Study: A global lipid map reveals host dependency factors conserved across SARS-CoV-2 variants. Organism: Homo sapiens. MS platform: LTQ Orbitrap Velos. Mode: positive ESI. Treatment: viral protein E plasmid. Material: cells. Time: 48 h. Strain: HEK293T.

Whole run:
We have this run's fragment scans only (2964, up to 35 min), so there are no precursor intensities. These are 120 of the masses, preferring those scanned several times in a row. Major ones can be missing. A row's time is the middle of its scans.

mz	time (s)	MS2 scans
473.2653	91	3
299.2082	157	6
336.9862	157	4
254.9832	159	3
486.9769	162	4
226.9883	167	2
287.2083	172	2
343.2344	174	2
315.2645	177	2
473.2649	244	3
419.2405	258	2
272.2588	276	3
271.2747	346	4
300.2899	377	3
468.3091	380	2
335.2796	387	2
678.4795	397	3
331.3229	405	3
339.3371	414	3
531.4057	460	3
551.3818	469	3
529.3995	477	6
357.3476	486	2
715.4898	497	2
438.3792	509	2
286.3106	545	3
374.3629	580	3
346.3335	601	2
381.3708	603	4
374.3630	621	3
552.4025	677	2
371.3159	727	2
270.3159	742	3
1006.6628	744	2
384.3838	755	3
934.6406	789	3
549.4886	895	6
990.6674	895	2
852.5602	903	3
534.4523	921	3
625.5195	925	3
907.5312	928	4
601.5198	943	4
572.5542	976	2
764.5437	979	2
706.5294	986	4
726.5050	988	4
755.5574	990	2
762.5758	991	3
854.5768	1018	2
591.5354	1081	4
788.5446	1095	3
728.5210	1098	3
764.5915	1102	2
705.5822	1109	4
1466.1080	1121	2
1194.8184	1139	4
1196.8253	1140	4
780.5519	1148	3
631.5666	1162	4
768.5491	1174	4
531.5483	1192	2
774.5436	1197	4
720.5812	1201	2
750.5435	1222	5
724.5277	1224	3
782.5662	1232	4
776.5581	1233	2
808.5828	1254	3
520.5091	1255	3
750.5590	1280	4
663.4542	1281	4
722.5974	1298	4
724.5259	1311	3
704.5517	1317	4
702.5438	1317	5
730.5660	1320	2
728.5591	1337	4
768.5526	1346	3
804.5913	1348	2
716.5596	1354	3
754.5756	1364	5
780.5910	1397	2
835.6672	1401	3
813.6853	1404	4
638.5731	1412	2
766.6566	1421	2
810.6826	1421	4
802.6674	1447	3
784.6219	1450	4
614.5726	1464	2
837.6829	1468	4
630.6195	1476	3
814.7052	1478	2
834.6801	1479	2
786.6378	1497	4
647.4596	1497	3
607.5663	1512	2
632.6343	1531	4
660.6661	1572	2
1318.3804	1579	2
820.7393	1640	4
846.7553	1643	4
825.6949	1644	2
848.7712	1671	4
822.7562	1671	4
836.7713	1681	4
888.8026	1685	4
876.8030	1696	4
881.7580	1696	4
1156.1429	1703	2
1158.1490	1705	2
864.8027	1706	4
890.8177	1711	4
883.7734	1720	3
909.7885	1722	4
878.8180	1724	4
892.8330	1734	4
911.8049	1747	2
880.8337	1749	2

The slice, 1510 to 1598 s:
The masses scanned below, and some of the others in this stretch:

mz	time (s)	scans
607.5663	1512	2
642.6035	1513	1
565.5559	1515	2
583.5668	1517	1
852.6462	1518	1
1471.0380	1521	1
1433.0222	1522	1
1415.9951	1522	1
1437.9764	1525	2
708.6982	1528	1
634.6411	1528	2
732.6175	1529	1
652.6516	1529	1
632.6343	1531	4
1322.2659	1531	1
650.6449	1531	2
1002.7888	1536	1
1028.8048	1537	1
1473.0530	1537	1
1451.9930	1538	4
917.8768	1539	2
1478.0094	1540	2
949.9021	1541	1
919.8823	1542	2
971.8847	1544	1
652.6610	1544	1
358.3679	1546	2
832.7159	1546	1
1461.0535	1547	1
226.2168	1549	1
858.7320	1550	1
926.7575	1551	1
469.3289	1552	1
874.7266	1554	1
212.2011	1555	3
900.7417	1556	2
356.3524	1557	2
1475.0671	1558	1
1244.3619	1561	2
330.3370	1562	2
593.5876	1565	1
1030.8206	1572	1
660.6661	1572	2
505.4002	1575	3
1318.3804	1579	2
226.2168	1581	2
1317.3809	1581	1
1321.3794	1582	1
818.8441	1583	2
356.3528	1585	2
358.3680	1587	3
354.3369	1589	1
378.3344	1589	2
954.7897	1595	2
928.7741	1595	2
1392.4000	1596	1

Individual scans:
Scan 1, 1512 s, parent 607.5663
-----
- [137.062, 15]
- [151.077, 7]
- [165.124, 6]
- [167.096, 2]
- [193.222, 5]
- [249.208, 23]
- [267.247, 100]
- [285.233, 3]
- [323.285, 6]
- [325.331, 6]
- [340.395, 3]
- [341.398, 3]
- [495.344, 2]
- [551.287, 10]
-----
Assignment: Ion formula C39H75O4+; adduct and structure open. This scan alone may not settle the call. Much of the strong signal is not assigned to this ion.

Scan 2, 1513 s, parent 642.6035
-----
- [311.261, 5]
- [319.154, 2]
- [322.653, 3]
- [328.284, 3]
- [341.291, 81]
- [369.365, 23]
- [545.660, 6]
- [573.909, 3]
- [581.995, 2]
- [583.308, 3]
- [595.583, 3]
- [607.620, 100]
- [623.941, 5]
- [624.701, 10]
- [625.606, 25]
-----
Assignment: Ion formula probably C39H80NO5+.

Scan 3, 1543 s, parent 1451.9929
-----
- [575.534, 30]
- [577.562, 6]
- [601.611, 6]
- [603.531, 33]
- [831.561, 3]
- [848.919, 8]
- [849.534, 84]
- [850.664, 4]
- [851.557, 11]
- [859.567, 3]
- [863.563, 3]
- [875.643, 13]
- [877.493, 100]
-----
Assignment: Ion formula probably C79H146NaO17P2+. This scan alone may not settle the call. Much of the strong signal is not assigned to this ion.

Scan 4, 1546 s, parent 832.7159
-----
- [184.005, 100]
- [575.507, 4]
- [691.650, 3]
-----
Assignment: Ion formula probably C48H99NO7P+. This scan alone may not settle the call.

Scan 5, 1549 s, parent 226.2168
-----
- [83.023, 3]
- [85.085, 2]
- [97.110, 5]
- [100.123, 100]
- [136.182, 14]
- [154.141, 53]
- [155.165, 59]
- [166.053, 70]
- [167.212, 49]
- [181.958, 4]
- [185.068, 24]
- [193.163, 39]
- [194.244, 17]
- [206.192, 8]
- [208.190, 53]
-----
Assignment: Ion formula probably C14H28NO+. This scan alone may not settle the call. Much of the strong signal is not assigned to this ion.

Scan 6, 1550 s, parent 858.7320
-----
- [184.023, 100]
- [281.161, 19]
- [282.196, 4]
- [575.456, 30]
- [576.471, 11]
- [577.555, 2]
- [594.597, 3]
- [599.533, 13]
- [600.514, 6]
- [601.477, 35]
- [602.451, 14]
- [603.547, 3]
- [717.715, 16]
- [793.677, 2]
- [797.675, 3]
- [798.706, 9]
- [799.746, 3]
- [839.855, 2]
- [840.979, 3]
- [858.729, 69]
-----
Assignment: Ion formula probably C50H101NO7P+. This scan alone may not settle the call.

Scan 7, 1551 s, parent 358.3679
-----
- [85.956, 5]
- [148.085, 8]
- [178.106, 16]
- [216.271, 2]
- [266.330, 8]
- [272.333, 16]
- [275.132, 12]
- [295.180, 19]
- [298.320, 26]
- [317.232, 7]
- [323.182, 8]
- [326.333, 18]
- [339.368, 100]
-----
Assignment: Ion formula probably C22H48NO2+.

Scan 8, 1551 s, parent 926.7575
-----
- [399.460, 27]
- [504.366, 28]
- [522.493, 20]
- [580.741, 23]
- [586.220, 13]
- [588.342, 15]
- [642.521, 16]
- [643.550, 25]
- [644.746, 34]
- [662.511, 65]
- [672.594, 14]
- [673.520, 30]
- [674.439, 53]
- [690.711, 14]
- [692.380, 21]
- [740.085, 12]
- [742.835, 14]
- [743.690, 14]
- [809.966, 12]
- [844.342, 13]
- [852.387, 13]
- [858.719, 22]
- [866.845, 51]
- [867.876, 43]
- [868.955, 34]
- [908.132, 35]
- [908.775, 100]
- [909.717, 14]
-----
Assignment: Ion formula probably C54H105NO8P+. Another ion of the same compound would help confirm this.

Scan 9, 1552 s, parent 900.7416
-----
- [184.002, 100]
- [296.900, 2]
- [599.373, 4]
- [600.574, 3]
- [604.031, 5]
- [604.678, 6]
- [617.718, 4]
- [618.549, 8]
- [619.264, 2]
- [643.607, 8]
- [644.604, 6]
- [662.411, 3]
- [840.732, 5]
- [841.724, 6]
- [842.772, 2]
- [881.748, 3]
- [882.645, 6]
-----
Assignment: Ion formula probably C52H103NO8P+. This scan alone may not settle the call.

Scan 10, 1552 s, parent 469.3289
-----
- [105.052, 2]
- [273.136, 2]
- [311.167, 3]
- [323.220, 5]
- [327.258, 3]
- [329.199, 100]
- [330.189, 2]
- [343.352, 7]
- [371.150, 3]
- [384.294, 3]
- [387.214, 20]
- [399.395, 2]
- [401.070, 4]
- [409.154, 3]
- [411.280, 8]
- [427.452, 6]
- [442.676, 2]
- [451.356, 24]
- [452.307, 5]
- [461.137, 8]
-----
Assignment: Ion formula probably C26H41N6O2+. Estimated probability 0.73.
Annotated peaks:
  323.220 C15H27N6O2+
  329.199 C18H25N4O2+

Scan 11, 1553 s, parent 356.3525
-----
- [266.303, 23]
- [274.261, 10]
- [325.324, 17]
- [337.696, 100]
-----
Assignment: Ion formula C22H46NO2+; adduct and structure open.

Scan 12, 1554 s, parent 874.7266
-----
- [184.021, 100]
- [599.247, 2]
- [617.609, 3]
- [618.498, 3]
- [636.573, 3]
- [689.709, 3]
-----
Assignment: Ion formula C50H101NO8P+; adduct and structure open. This scan alone may not settle the call.

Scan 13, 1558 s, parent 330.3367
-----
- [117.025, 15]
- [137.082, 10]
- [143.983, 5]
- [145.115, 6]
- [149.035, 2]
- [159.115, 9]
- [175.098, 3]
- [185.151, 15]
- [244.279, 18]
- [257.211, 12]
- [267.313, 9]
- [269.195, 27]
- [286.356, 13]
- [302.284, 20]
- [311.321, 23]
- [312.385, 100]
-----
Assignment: Ion formula probably C20H44NO2+. Much of the strong signal is not assigned to this ion.

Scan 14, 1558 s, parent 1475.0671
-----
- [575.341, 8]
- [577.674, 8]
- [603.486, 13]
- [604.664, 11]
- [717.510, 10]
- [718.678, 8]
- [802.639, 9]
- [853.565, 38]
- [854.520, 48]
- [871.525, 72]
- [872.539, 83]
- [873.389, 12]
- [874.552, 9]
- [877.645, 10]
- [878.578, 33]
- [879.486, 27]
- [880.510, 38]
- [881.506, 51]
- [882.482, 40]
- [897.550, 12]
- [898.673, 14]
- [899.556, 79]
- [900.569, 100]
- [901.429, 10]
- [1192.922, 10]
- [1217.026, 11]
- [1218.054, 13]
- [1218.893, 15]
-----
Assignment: Ion formula probably C81H154NO17P2+. This scan alone may not settle the call. Much of the strong signal is not assigned to this ion.

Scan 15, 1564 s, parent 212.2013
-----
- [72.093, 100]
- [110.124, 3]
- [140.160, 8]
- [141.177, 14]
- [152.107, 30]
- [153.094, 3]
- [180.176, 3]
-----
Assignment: Ion formula C13H26NO+; adduct and structure open. This scan alone may not settle the call. Estimated probability 0.91.

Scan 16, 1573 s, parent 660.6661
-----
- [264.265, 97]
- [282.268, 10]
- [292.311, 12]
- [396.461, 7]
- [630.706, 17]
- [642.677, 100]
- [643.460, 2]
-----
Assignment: Ion formula probably C44H86NO2+. This scan alone may not settle the call. Much of the strong signal is not assigned to this ion.

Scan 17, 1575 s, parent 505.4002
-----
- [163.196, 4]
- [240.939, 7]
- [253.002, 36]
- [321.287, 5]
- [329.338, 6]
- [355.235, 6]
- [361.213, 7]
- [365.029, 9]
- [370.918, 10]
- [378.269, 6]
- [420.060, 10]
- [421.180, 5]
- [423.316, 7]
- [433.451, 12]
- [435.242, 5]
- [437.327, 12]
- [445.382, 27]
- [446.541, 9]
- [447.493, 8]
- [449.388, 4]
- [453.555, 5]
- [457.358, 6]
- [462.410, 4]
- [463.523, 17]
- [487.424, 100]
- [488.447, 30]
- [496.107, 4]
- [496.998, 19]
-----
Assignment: Ion formula probably C30H53N2O4+. This scan alone may not settle the call. Much of the strong signal is not assigned to this ion.

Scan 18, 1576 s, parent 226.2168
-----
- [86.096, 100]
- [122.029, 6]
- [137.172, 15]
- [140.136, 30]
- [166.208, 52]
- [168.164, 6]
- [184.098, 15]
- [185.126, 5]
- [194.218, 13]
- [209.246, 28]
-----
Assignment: Ion formula probably C14H28NO+. Much of the strong signal is not assigned to this ion.

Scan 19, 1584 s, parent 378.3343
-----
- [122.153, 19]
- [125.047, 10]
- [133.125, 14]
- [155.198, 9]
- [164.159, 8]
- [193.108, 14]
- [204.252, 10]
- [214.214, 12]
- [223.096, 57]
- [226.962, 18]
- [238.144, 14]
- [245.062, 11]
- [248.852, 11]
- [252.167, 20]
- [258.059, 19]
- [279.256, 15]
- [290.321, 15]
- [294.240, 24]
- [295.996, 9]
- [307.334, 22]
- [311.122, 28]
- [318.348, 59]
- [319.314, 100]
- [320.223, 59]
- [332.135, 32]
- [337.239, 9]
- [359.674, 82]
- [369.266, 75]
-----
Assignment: Ion formula C22H45NNaO2+; adduct and structure open. Another ion of the same compound would help confirm this. Much of the strong signal is not assigned to this ion.

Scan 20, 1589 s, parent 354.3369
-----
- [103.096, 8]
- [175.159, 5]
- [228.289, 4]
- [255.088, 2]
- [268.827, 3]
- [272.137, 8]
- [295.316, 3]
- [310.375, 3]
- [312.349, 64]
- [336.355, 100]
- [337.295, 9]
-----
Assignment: Ion formula probably C22H44NO2+. This scan alone may not settle the call. Much of the strong signal is not assigned to this ion.

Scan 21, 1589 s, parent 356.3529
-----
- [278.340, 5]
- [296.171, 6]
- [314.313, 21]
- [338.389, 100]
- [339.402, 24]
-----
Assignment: Ion formula probably C22H46NO2+. Much of the strong signal is not assigned to this ion.

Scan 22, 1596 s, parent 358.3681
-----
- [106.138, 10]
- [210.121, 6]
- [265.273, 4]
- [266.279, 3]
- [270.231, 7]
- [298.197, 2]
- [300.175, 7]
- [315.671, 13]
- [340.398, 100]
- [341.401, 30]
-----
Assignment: Ion formula probably C22H48NO2+.

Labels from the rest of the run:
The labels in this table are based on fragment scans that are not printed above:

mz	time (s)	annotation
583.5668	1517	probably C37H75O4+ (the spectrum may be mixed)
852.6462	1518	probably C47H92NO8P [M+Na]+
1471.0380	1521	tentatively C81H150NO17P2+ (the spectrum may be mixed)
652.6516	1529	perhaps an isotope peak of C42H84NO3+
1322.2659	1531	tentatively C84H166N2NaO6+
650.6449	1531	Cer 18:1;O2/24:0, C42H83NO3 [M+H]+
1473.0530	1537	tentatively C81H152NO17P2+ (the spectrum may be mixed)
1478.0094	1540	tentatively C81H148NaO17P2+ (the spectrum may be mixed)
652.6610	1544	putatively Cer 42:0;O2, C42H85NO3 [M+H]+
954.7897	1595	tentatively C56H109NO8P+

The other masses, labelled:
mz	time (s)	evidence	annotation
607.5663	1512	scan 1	probably C39H75O4+ (the spectrum may be mixed)
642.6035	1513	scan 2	tentatively C39H80NO5+
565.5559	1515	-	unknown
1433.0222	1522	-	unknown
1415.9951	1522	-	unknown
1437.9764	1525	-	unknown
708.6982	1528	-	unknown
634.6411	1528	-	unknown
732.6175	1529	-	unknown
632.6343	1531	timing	probably [M+H-H2O]+ of the molecule that gives 650.6449 (Cer 18:1;O2/24:0)
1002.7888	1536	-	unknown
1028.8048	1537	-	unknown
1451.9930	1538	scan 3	tentatively C79H146NaO17P2+ (the spectrum may be mixed)
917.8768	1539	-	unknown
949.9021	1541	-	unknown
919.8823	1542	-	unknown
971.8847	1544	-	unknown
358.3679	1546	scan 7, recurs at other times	tentatively C22H48NO2+ (perhaps background, or a peak's tail)
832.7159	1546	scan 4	tentatively C48H99NO7P+
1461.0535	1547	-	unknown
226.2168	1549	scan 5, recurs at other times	tentatively C14H28NO+ (the spectrum may be mixed) (perhaps background, or a peak's tail)
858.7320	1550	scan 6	tentatively C50H101NO7P+
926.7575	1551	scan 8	tentatively C54H105NO8P+
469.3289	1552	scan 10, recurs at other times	tentatively C26H41N6O2+ (perhaps background, or a peak's tail)
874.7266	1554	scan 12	probably C50H101NO8P+
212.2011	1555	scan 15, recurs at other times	probably C13H26NO+ (perhaps background, or a peak's tail)
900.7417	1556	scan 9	tentatively C52H103NO8P+
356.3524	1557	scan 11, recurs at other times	probably C22H46NO2+ (perhaps background, or a peak's tail)
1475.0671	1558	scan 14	tentatively C81H154NO17P2+ (the spectrum may be mixed)
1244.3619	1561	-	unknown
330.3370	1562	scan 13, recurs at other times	tentatively C20H44NO2+ (the spectrum may be mixed) (perhaps background, or a peak's tail)
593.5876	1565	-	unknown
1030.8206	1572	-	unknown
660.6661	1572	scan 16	tentatively C44H86NO2+ (the spectrum may be mixed)
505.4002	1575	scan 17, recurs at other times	tentatively C30H53N2O4+ (the spectrum may be mixed) (perhaps background, or a peak's tail)
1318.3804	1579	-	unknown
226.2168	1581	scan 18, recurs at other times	tentatively C14H28NO+ (the spectrum may be mixed) (perhaps background, or a peak's tail)
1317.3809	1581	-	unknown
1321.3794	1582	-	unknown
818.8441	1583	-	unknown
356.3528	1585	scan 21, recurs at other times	tentatively C22H46NO2+ (the spectrum may be mixed) (perhaps background, or a peak's tail)
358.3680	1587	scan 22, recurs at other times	tentatively C22H48NO2+ (perhaps background, or a peak's tail)
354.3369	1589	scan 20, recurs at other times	tentatively C22H44NO2+ (the spectrum may be mixed) (perhaps background, or a peak's tail)
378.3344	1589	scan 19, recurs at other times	probably C22H45NNaO2+ (the spectrum may be mixed) (perhaps background, or a peak's tail)
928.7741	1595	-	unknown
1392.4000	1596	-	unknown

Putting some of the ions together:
- At 1531 s, 2 masses probably come from one molecule, Cer 18:1;O2/24:0 (C42H83NO3): 650.6449 [M+H]+ and 632.6343 [M+H-H2O]+.